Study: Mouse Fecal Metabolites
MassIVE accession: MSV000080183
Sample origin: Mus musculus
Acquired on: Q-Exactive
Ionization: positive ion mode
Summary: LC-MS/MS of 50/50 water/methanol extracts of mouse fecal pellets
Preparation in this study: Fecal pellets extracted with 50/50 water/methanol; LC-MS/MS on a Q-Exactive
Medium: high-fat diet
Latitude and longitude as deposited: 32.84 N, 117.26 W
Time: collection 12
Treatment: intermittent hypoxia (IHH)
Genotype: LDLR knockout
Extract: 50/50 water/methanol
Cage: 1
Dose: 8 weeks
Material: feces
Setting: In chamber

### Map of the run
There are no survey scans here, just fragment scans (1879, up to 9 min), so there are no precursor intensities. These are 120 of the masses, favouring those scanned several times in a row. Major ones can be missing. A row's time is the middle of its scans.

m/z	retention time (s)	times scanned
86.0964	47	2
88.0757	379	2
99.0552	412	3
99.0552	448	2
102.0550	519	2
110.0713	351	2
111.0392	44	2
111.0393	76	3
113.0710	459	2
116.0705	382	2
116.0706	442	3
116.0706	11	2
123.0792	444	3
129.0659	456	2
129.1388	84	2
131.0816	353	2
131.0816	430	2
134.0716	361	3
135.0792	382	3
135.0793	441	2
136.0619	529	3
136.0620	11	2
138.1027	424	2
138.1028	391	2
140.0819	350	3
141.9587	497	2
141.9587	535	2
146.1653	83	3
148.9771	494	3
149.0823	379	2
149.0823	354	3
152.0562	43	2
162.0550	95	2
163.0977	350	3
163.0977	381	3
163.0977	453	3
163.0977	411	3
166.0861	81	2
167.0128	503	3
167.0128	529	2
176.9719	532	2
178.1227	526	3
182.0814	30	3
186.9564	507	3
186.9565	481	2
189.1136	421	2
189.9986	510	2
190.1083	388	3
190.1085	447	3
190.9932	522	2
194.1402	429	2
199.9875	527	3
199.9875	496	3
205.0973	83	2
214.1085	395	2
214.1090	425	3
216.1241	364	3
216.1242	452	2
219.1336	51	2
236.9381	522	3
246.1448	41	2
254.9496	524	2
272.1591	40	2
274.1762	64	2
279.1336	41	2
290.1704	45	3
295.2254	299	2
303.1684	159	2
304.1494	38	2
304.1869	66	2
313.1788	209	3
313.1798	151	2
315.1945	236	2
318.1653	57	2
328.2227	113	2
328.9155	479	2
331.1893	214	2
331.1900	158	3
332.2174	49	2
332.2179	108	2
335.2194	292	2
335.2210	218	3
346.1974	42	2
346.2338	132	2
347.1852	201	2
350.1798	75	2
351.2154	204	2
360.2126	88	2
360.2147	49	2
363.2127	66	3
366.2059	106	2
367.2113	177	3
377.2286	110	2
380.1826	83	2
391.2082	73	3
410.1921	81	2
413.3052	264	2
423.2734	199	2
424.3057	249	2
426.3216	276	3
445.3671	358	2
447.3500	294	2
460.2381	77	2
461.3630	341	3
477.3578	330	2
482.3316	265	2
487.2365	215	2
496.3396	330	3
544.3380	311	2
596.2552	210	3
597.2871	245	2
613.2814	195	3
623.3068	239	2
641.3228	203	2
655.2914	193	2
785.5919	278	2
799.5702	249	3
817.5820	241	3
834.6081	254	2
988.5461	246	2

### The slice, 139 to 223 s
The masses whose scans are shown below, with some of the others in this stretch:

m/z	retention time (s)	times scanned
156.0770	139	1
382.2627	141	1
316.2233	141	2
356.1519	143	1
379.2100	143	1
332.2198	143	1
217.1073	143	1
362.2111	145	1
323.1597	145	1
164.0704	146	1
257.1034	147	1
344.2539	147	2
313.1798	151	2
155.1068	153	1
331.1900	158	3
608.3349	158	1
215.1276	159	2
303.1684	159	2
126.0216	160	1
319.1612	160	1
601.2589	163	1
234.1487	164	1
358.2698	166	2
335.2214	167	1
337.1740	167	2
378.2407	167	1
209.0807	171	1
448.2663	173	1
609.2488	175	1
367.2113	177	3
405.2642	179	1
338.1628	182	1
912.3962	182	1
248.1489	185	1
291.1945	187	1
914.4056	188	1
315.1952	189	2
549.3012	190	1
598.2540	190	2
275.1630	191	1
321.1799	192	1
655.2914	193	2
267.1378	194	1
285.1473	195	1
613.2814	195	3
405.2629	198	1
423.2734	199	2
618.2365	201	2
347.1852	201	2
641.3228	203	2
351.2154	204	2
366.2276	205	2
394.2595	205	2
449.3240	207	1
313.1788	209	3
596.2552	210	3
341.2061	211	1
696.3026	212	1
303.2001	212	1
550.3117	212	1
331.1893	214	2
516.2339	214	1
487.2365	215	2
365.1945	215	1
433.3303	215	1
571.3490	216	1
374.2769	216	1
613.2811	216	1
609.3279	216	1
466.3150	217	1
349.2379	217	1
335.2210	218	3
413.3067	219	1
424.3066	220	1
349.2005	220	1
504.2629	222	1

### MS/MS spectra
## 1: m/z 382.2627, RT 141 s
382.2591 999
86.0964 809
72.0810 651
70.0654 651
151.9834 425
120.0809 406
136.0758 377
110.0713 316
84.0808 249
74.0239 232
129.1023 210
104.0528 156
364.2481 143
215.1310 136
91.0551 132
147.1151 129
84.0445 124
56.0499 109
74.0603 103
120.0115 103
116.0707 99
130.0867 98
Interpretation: By mass alone: 120.0809 C8H10N+, 116.0707 C5H10NO2+, 91.0551 C7H7+, 86.0964 C5H12N+, 84.0808 C5H10N+, 84.0445 C4H6NO+, 74.0603 C3H8NO+, 74.0239 C2H4NO2+, 72.0810 C4H10N+, 70.0654 C4H8N+, 56.0499 C3H6N+. Commonly read as 120.0809 (phenylalanine immonium), 91.0551 (benzyl or tropylium), 86.0964 (leucine or isoleucine immonium), though other structures fit. No formula scored well. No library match.

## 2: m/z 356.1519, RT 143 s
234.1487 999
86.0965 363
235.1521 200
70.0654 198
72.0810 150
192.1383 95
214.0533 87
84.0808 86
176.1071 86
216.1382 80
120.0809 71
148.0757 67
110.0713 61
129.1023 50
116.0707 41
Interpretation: By mass alone: 120.0809 C8H10N+, 86.0965 C5H12N+, 84.0808 C5H10N+, 72.0810 C4H10N+, 70.0654 C4H8N+. Commonly read as 86.0965 (leucine or isoleucine immonium), 70.0654 (proline immonium), though other structures fit. Tentative formulas, best first: C17H26NO5S+ 0.36. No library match.

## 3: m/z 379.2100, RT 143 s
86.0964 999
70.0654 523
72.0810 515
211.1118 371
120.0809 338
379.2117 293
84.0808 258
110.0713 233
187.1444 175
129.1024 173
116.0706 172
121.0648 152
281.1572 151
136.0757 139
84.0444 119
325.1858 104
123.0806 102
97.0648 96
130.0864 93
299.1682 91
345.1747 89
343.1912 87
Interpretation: By mass alone: 120.0809 C8H10N+, 116.0706 C5H10NO2+, 86.0964 C5H12N+, 84.0808 C5H10N+, 84.0444 C4H6NO+, 72.0810 C4H10N+, 70.0654 C4H8N+. Commonly read as 120.0809 (phenylalanine immonium), 86.0964 (leucine or isoleucine immonium), 84.0808 (lysine or pipecolate immonium), though other structures fit. No formula scored well. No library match.

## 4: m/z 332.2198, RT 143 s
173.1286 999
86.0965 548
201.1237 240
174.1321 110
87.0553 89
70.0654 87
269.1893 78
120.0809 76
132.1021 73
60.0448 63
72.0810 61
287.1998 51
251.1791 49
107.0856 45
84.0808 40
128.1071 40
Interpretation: [M+H]+ of C15H29N3O5; a weak lead is Ser-Ile-Leu, CCC(C)C(NC(=O)C(N)CO)C(=O)NC(CC(C)C)C(=O)O or something close to it. Confidence 0.51. Likely class: Carboxylic acids and derivatives.
Annotated peaks:
60.0448 C2H6NO+
70.0654 C4H8N+
72.0810 C4H10N+
84.0808 C5H10N+
86.0965 C5H12N+
87.0553 C3H7N2O+
107.0856 C8H11+
120.0809 C8H10N+
128.1071 C7H14NO+
132.1021 C6H14NO2+
173.1286 C8H17N2O2+
201.1237 C9H17N2O3+

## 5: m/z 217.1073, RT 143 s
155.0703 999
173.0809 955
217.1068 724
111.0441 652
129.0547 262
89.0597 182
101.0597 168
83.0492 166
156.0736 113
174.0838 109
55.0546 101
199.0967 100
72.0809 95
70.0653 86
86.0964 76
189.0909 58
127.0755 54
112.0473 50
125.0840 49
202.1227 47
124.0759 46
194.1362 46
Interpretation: Tentatively Lactone G (AA-DEG), O=C1CCCCC(=O)OCCOCCO1 (C10H16O5, [M+H]+). Confidence 0.61.
Possible structures for C10H16O5 [M+H]+ (probability):
Lactone G (AA-DEG), O=C1CCCCC(=O)OCCOCCO1 0.61
other 0.39
Annotated peaks:
55.0546 C4H7+
83.0492 C5H7O+
89.0597 C4H9O2+
101.0597 C5H9O2+
111.0441 C6H7O2+
127.0755 C7H11O2+
129.0547 C6H9O3+
155.0703 C8H11O3+
173.0809 C8H13O4+
199.0967 C10H15O4+
217.1068 C10H17O5+ (precursor)

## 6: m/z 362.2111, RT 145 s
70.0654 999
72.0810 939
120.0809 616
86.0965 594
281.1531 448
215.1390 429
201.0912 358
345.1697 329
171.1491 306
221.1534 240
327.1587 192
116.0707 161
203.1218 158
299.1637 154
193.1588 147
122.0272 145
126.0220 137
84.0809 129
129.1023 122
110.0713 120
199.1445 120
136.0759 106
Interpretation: Best ion formula, uncertain: C16H32N3O4S+. This scan alone may not settle the call. Confidence 0.71.
Possible structures for C16H31N3O4S [M+H]+ (probability):
Met-Ile-Val, CCC(C)C(NC(=O)C(N)CCSC)C(=O)NC(C(=O)O)C(C)C 0.07
Met-Leu-Val, CSCCC(N)C(=O)NC(CC(C)C)C(=O)NC(C(=O)O)C(C)C 0.06
other 0.87
Annotated peaks:
70.0654 C4H8N+
72.0810 C4H10N+
84.0809 C5H10N+
86.0965 C5H12N+
110.0713 C5H8N3+
116.0707 C5H10NO2+
120.0809 C8H10N+
122.0272 C3H8NO2S+
126.0220 C2H8NO3S+
129.1023 C6H13N2O+
136.0759 C8H10NO+
171.1491 C9H19N2O+
193.1588 C13H21O+
199.1445 C10H19N2O2+
203.1218 C9H19N2OS+
215.1390 C10H19N2O3+
221.1534 C14H21O2+
281.1531 C11H25N2O4S+

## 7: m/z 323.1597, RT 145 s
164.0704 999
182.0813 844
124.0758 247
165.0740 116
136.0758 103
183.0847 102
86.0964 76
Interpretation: Best ion formula, uncertain: C16H23N2O5+. Confidence 0.51.
Annotated peaks:
86.0964 C5H12N+
124.0758 C7H10NO+
136.0758 C8H10NO+
164.0704 C9H10NO2+
182.0813 C9H12NO3+

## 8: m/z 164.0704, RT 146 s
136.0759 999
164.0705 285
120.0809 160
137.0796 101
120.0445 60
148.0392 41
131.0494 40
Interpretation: [M+H-H2O]+ of C9H11NO3; a weak lead is Tyrosine, NC(Cc1ccc(O)cc1)C(=O)O or something close to it. Confidence 0.57.
Possible structures for C9H11NO3 [M+H-H2O]+ (probability):
Tyrosine, NC(Cc1ccc(O)cc1)C(=O)O 0.07
3-Hydroxyphenylalanine, NC(Cc1cccc(O)c1)C(=O)O 0.03
other 0.90
Annotated peaks:
120.0445 C7H6NO+
120.0809 C8H10N+
136.0759 C8H10NO+
148.0392 C8H6NO2+
164.0705 C9H10NO2+ (precursor)

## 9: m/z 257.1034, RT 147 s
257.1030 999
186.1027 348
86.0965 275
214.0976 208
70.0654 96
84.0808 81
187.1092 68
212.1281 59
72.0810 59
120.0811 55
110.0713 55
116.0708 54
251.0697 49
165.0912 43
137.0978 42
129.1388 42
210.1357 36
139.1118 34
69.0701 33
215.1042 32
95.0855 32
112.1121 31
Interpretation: Tentatively Lumiflavin, Cc1cc2nc3c(O)nc(=O)nc-3n(C)c2cc1C (C13H12N4O2, [M+H]+). Confidence 0.58.
Possible structures for C13H12N4O2 [M+H]+ (probability):
Lumiflavin, Cc1cc2nc3c(O)nc(=O)nc-3n(C)c2cc1C 0.58
1,7,8-trimethylbenzo[g]pteridine-2,4-dione, Cc1cc2nc3c(=O)[nH]c(=O)n(C)c3nc2cc1C 0.03
8,9,10-trimethylbenzo[g]pteridine-2,4-dione, Cc1ccc2nc3c(=O)[nH]c(=O)nc-3n(C)c2c1C 0.03
other 0.36
Annotated peaks:
69.0701 C5H9+
70.0654 C4H8N+
110.0713 C5H8N3+
120.0811 C8H10N+
186.1027 C11H12N3+
187.1092 C11H13N3+•
214.0976 C12H12N3O+
257.1030 C13H13N4O2+ (precursor)

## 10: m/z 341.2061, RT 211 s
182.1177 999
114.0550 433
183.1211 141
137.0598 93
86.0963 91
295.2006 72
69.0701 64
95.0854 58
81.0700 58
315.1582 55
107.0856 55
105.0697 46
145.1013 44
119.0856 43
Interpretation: Best ion formula, uncertain: C20H30NaO3+. This ion alone may not settle the call. Some main peaks are unassigned, so the spectrum may be mixed.

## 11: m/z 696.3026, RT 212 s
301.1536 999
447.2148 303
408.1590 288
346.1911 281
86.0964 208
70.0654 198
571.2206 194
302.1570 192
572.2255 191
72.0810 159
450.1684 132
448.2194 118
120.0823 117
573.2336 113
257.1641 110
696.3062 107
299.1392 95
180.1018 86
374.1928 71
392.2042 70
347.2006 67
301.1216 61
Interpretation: Ion C35H46N5O8S+, likely [M+H]+ of C35H45N5O8S; structure open. Confidence 0.82. Likely class: Tetrapyrroles and derivatives.
Annotated peaks:
70.0654 C4H8N+
72.0810 C4H10N+
86.0964 C5H12N+
180.1018 C10H14NO2+
257.1641 C16H21N2O+
571.2206 C28H35N4O7S+
696.3062 C35H46N5O8S+ (precursor)

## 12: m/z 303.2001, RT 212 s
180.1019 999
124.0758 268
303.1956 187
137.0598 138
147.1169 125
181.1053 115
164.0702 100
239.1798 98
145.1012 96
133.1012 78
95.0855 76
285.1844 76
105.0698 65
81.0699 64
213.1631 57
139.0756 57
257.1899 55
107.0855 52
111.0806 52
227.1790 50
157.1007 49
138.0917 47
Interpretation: By mass alone: 95.0855 C7H11+, 81.0699 C6H9+. No formula scored well. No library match.

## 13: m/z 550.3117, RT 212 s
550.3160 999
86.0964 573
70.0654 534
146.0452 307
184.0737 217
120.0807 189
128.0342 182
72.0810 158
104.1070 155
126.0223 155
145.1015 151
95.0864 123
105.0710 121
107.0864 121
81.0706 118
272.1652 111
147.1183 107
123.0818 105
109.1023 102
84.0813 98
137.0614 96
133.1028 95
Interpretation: A weak lead: PC 18:1;O2, C26H50NO10P, [M+H-H2O]+. This scan alone may not settle the call. Confidence 0.66.
Annotated peaks:
70.0654 C4H8N+
72.0810 C4H10N+
81.0706 C6H9+
84.0813 C5H10N+
86.0964 C5H12N+
95.0864 C7H11+
104.1070 C5H14NO+
105.0710 C8H9+
107.0864 C8H11+
109.1023 C8H13+
120.0807 C8H10N+
128.0342 C5H6NO3+
145.1015 C11H13+
146.0452 C5H8NO4+
184.0737 C5H15NO4P+
272.1652 C17H22NO2+
550.3160 C26H49NO9P+ (precursor)

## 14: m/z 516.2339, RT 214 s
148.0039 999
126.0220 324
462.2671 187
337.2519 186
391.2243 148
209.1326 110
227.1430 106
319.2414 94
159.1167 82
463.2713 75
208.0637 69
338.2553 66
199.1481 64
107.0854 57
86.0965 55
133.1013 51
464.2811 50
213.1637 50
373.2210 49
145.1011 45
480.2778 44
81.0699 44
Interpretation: Tentative formulas, best first: C24H39NO9P+ 0.69; C26H34N3O8+ 0.30. If right, neutral C24H38NO9P, [M+H]+. Assuming C24H39NO9P+: fragments: 391.2243 C19H36O6P+, 227.1430 C16H19O+, 213.1637 C16H21+, 209.1326 C16H17+, 199.1481 C15H19+, 159.1167 C12H15+, 145.1011 C11H13+, 133.1013 C10H13+, 107.0854 C8H11+, 86.0965 C5H12N+, 81.0699 C6H9+. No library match.

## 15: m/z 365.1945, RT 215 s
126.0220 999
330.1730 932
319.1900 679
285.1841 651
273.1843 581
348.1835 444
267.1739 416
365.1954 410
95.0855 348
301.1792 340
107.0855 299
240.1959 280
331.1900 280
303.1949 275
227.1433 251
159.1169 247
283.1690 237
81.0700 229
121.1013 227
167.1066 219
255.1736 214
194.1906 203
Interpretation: Best ion formula, uncertain: C20H29O6+. Confidence 0.58.
Annotated peaks:
81.0700 C6H9+
95.0855 C7H11+
107.0855 C8H11+
121.1013 C9H13+
159.1169 C12H15+
167.1066 C10H15O2+
227.1433 C16H19O+
255.1736 C18H23O+
267.1739 C19H23O+
273.1843 C18H25O2+
283.1690 C19H23O2+
285.1841 C19H25O2+
301.1792 C19H25O3+
303.1949 C19H27O3+
319.1900 C19H27O4+
365.1954 C20H29O6+ (precursor)

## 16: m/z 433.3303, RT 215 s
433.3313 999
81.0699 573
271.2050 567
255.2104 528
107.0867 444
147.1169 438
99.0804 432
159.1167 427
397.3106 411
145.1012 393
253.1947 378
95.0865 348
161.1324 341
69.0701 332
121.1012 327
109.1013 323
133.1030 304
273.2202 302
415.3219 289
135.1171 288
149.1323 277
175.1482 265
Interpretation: Losses from the precursor: H2O to 415.3219, 2 H2O to 397.3106. By mass alone: 161.1324 C12H17+, 159.1167 C12H15+, 149.1323 C11H17+, 147.1169 C11H15+, 145.1012 C11H13+, 135.1171 C10H15+, 121.1012 C9H13+, 109.1013 C8H13+, 107.0867 C8H11+, 95.0865 C7H11+, 81.0699 C6H9+, 69.0701 C5H9+. No formula scored well. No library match.

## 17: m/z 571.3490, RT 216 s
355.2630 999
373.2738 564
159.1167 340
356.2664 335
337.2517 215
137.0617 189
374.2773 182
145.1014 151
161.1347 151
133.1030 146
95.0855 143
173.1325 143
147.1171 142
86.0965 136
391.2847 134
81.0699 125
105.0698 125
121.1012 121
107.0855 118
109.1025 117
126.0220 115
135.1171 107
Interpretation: Losses from the precursor: C6H12O6 to 391.2847. By mass alone: 173.1325 C13H17+, 159.1167 C12H15+, 147.1171 C11H15+, 145.1014 C11H13+, 135.1171 C10H15+, 121.1012 C9H13+, 107.0855 C8H11+, 105.0698 C8H9+, 95.0855 C7H11+, 86.0965 C5H12N+, 81.0699 C6H9+. No formula scored well. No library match.

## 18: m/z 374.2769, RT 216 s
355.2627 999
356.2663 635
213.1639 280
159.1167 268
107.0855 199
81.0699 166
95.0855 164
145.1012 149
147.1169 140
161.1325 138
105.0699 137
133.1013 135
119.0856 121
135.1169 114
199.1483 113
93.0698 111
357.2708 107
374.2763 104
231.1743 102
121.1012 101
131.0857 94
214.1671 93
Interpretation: Composition C24H37O3+; not identified further. What was isolated is the M+1 isotope of that ion. Confidence 0.98.

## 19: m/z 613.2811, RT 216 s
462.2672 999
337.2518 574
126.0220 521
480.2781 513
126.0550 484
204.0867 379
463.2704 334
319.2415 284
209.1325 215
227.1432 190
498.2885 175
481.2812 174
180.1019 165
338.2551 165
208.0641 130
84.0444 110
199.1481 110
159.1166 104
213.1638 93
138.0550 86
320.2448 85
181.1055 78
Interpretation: [M+NH4]+ of C26H45NO10S2; a weak lead is 3-Sulfocholyltaurine, CC(CCC(=O)NCCS(=O)(=O)O)C1CCC2C3C(O)CC4CC(OS(=O)(=O)O)CCC4(C)C3CC(O)C12C or something close to it. Confidence 0.52. Likely class: Steroids and steroid derivatives.
Possible structures for C26H45NO10S2 [M+NH4]+ (probability):
3-Sulfocholyltaurine, CC(CCC(=O)NCCS(=O)(=O)O)C1CCC2C3C(O)CC4CC(OS(=O)(=O)O)CCC4(C)C3CC(O)C12C 0.28
CC(CCC(=O)NCCS(=O)(=O)O)C1CCC2C3C(OS(=O)(=O)O)CC4CC(O)CCC4(C)C3CC(O)C12C 0.14
CC(CCC(=O)NCCS(=O)(=O)O)C1CCC2C3C(O)CC4CC(O)CCC4(C)C3CC(OS(=O)(=O)O)C12C (in silico) 0.03
other 0.55
Annotated peaks:
84.0444 C4H6NO+
126.0220 C2H8NO3S+
126.0550 C6H8NO2+
138.0550 C7H8NO2+
159.1166 C12H15+
180.1019 C10H14NO2+
199.1481 C15H19+
208.0641 C7H14NO4S+
213.1638 C16H21+
227.1432 C16H19O+
498.2885 C23H48NO6S2+

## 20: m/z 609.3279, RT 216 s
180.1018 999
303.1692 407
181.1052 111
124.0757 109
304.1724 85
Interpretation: Best ion formula, uncertain: C33H45N4O7+. Confidence 0.87. Likely class: Tetrapyrroles and derivatives.
Annotated peaks:
124.0757 C7H10NO+
180.1018 C10H14NO2+
303.1692 C17H23N2O3+

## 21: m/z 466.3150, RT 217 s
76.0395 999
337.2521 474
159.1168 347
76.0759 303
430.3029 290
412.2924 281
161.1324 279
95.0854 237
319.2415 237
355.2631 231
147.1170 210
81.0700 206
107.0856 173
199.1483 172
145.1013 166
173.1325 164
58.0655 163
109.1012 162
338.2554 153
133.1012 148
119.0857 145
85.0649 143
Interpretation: [M+H]+ of C26H43NO6; probably glycohyocholic acid, CC(CCC(=O)NCC(=O)O)C1CCC2C3C(O)C(O)C4CC(O)CCC4(C)C3CCC12C or a near isomer. Confidence 0.75. Likely class: Steroids and steroid derivatives.
Annotated peaks:
58.0655 C3H8N+
76.0395 C2H6NO2+
76.0759 C3H10NO+
81.0700 C6H9+
85.0649 C5H9O+
95.0854 C7H11+
107.0856 C8H11+
109.1012 C8H13+
119.0857 C9H11+
133.1012 C10H13+
145.1013 C11H13+
147.1170 C11H15+
159.1168 C12H15+
161.1324 C12H17+
173.1325 C13H17+
199.1483 C15H19+
319.2415 C24H31+
337.2521 C24H33O+
355.2631 C24H35O2+

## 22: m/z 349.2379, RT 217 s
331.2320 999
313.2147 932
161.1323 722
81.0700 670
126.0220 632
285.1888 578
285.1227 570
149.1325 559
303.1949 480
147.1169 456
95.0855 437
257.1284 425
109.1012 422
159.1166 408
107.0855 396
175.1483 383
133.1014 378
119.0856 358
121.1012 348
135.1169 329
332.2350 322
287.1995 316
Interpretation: Composition C21H33O4+; not identified further. Confidence 1.00.
Annotated peaks:
81.0700 C6H9+
95.0855 C7H11+
107.0855 C8H11+
109.1012 C8H13+
119.0856 C9H11+
121.1012 C9H13+
133.1014 C10H13+
135.1169 C10H15+
147.1169 C11H15+
149.1325 C11H17+
159.1166 C12H15+
161.1323 C12H17+
175.1483 C13H19+
287.1995 C19H27O2+
303.1949 C19H27O3+
313.2147 C21H29O2+

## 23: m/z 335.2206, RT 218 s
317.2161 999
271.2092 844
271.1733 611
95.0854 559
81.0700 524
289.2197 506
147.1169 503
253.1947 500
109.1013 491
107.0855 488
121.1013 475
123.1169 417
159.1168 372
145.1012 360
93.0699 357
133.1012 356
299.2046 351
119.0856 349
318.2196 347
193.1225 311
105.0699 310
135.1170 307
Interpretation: Ion C20H31O4+, likely [M+H]+ of C20H30O4; structure open. Confidence 0.82.
Possible structures for C20H30O4 [M+H]+ (probability):
C=CC1(C)CC(O)C2(CCC3C(C)(C(=O)O)CCCC3(C)C2=O)C1 0.22
CC1(C(=O)O)CCCC2(C)C3CCC4CC3(CCC12)CC4C(=O)O 0.14
CC1(CCO)CCC2C(=CC3OC(=O)C4(C)CCCC2(C)C34)C1O 0.04
Agathic acid, C=C1CCC2C(C)(C(=O)O)CCCC2(C)C1CCC(C)=CC(=O)O 0.03
other 0.57
Annotated peaks:
81.0700 C6H9+
93.0699 C7H9+
95.0854 C7H11+
105.0699 C8H9+
107.0855 C8H11+
109.1013 C8H13+
119.0856 C9H11+
121.1013 C9H13+
123.1169 C9H15+
133.1012 C10H13+
135.1170 C10H15+
145.1012 C11H13+
147.1169 C11H15+
159.1168 C12H15+
193.1225 C12H17O2+
253.1947 C19H25+

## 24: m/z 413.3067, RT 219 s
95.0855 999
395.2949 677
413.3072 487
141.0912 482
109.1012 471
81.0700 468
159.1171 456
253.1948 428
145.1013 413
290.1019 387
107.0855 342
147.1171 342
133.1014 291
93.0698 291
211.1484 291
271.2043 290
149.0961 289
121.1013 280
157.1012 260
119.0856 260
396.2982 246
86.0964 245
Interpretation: Losses from the precursor: H2O to 395.2949. By mass alone: 159.1171 C12H15+, 157.1012 C12H13+, 147.1171 C11H15+, 145.1013 C11H13+, 133.1014 C10H13+, 121.1013 C9H13+, 119.0856 C9H11+, 109.1012 C8H13+, 107.0855 C8H11+, 95.0855 C7H11+, 93.0698 C7H9+, 86.0964 C5H12N+, 81.0700 C6H9+. Commonly read as 86.0964 (leucine or isoleucine immonium), though other structures fit. No formula scored well. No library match.

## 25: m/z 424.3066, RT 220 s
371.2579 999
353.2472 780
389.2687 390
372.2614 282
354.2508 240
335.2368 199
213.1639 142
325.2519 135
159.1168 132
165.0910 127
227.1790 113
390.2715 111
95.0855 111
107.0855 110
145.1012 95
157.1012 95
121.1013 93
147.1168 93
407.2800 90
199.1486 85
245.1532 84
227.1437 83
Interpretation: [M+NH4]+ of C24H38O5; probably 3-alpha-7-beta-12-keto, CC(CCC(=O)O)C1CCC2C3C(O)CC4CC(O)CCC4(C)C3CC(=O)C12C or a near isomer. Confidence 0.85.
Possible structures for C24H38O5 [M+NH4]+ (probability):
3-alpha-7-beta-12-keto, CC(CCC(=O)O)C1CCC2C3C(O)CC4CC(O)CCC4(C)C3CC(=O)C12C 0.47
CC(CCC(=O)O)C1CCC2C3C(=O)C(O)C4CC(O)CCC4(C)C3CCC12C 0.05
3alpha,12beta-Dihydroxy-11-oxo-5beta-cholan-24-oic Acid, CC(CCC(=O)O)C1CCC2C3CCC4CC(O)CCC4(C)C3C(=O)C(O)C12C 0.04
CC(CCC(=O)O)C1CCC2C3OC(=O)CC4CC(O)CCC4(C)C3CCC12C 0.03
CC(CCC(=O)O)C1CC(=O)C2C3CCC4CC(O)CCC4(C)C3CC(O)C12C 0.03
other 0.38
Annotated peaks:
95.0855 C7H11+
107.0855 C8H11+
121.1013 C9H13+
145.1012 C11H13+
147.1168 C11H15+
157.1012 C12H13+
159.1168 C12H15+
165.0910 C10H13O2+
199.1486 C15H19+
213.1639 C16H21+
227.1437 C16H19O+
227.1790 C17H23+
325.2519 C23H33O+
335.2368 C24H31O+
353.2472 C24H33O2+
371.2579 C24H35O3+
389.2687 C24H37O4+
407.2800 C24H39O5+

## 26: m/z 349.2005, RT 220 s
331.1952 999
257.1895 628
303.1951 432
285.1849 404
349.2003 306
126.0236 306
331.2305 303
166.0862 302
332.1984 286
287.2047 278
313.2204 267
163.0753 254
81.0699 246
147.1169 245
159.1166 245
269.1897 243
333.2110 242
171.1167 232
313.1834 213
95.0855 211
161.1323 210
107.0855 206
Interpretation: Ion C20H29O5+, likely [M+H]+ of C20H28O5; structure open. Confidence 0.95.
Possible structures for C20H28O5 [M+H]+ (probability):
Gibberellin A14, C=C1CC23CC1CCC2C1(C)CCC(O)C(C)(C(=O)O)C1C3C(=O)O 0.23
other 0.77
Annotated peaks:
81.0699 C6H9+
95.0855 C7H11+
107.0855 C8H11+
147.1169 C11H15+
159.1166 C12H15+
161.1323 C12H17+
163.0753 C10H11O2+
171.1167 C13H15+
257.1895 C18H25O+
269.1897 C19H25O+
285.1849 C19H25O2+
303.1951 C19H27O3+
349.2003 C20H29O5+ (precursor)

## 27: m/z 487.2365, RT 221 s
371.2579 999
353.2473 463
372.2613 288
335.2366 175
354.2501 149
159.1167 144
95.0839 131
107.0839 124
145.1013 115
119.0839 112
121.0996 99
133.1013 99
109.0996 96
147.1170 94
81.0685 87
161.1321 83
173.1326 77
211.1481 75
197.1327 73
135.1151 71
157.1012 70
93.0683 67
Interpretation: Composition C24H39O8S+; not identified further. This scan alone may not settle the call.

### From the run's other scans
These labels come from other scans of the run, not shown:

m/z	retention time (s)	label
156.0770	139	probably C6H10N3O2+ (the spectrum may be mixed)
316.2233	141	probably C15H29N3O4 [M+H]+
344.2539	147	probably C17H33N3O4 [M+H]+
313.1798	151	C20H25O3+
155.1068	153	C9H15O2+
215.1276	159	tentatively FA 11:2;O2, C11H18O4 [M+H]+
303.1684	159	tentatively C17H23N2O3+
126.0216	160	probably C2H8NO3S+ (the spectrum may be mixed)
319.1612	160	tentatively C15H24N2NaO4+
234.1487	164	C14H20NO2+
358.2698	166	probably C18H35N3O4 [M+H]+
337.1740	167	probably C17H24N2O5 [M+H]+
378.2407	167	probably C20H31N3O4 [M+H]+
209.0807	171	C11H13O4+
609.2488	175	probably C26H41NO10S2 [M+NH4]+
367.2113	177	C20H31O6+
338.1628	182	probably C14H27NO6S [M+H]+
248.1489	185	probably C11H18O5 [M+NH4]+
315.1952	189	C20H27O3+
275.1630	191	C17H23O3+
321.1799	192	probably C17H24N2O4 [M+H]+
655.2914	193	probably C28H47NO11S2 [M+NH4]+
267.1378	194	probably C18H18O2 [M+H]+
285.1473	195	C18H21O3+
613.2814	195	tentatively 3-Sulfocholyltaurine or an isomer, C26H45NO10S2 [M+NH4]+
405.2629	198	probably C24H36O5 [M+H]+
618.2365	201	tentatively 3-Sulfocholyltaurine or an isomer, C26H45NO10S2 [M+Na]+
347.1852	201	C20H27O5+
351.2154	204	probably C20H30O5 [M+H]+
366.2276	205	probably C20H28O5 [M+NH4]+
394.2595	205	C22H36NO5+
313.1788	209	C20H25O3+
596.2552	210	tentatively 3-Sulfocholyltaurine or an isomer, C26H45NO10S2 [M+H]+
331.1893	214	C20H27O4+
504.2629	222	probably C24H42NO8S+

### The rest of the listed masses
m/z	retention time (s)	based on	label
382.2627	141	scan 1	unassigned
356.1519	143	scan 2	unassigned
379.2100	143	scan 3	unassigned
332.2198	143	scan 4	tentatively Ser-Ile-Leu or an isomer, C15H29N3O5 [M+H]+
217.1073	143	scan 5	tentatively Lactone G (AA-DEG), C10H16O5 [M+H]+, usually a lab contaminant
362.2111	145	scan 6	tentatively C16H32N3O4S+
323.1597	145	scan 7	tentatively C16H23N2O5+
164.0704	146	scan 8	tentatively Tyrosine or an isomer, C9H11NO3 [M+H-H2O]+
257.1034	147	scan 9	tentatively Lumiflavin, C13H12N4O2 [M+H]+
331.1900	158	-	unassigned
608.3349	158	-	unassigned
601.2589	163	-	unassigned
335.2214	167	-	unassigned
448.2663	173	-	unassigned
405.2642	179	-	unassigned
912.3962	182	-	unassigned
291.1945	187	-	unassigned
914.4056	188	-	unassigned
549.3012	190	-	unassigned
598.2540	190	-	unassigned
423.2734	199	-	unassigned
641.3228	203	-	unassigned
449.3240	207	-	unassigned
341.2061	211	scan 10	tentatively C20H30NaO3+ (the spectrum may be mixed)
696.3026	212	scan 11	probably C35H45N5O8S [M+H]+
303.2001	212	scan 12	unassigned
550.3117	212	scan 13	tentatively PC 18:1;O2, C26H50NO10P [M+H-H2O]+
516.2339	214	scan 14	unassigned
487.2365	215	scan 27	probably C24H39O8S+
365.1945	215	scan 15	tentatively C20H29O6+
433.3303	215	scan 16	unassigned
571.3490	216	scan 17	unassigned
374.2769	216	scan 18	perhaps an isotope peak of C24H37O3+
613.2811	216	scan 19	tentatively 3-Sulfocholyltaurine or an isomer, C26H45NO10S2 [M+NH4]+
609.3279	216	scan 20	tentatively C33H45N4O7+
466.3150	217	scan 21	likely glycohyocholic acid or an isomer, C26H43NO6 [M+H]+
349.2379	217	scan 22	C21H33O4+
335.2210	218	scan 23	probably C20H30O4 [M+H]+
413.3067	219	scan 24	unassigned
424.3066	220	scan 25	likely 3-alpha-7-beta-12-keto or an isomer, C24H38O5 [M+NH4]+
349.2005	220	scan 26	probably C20H28O5 [M+H]+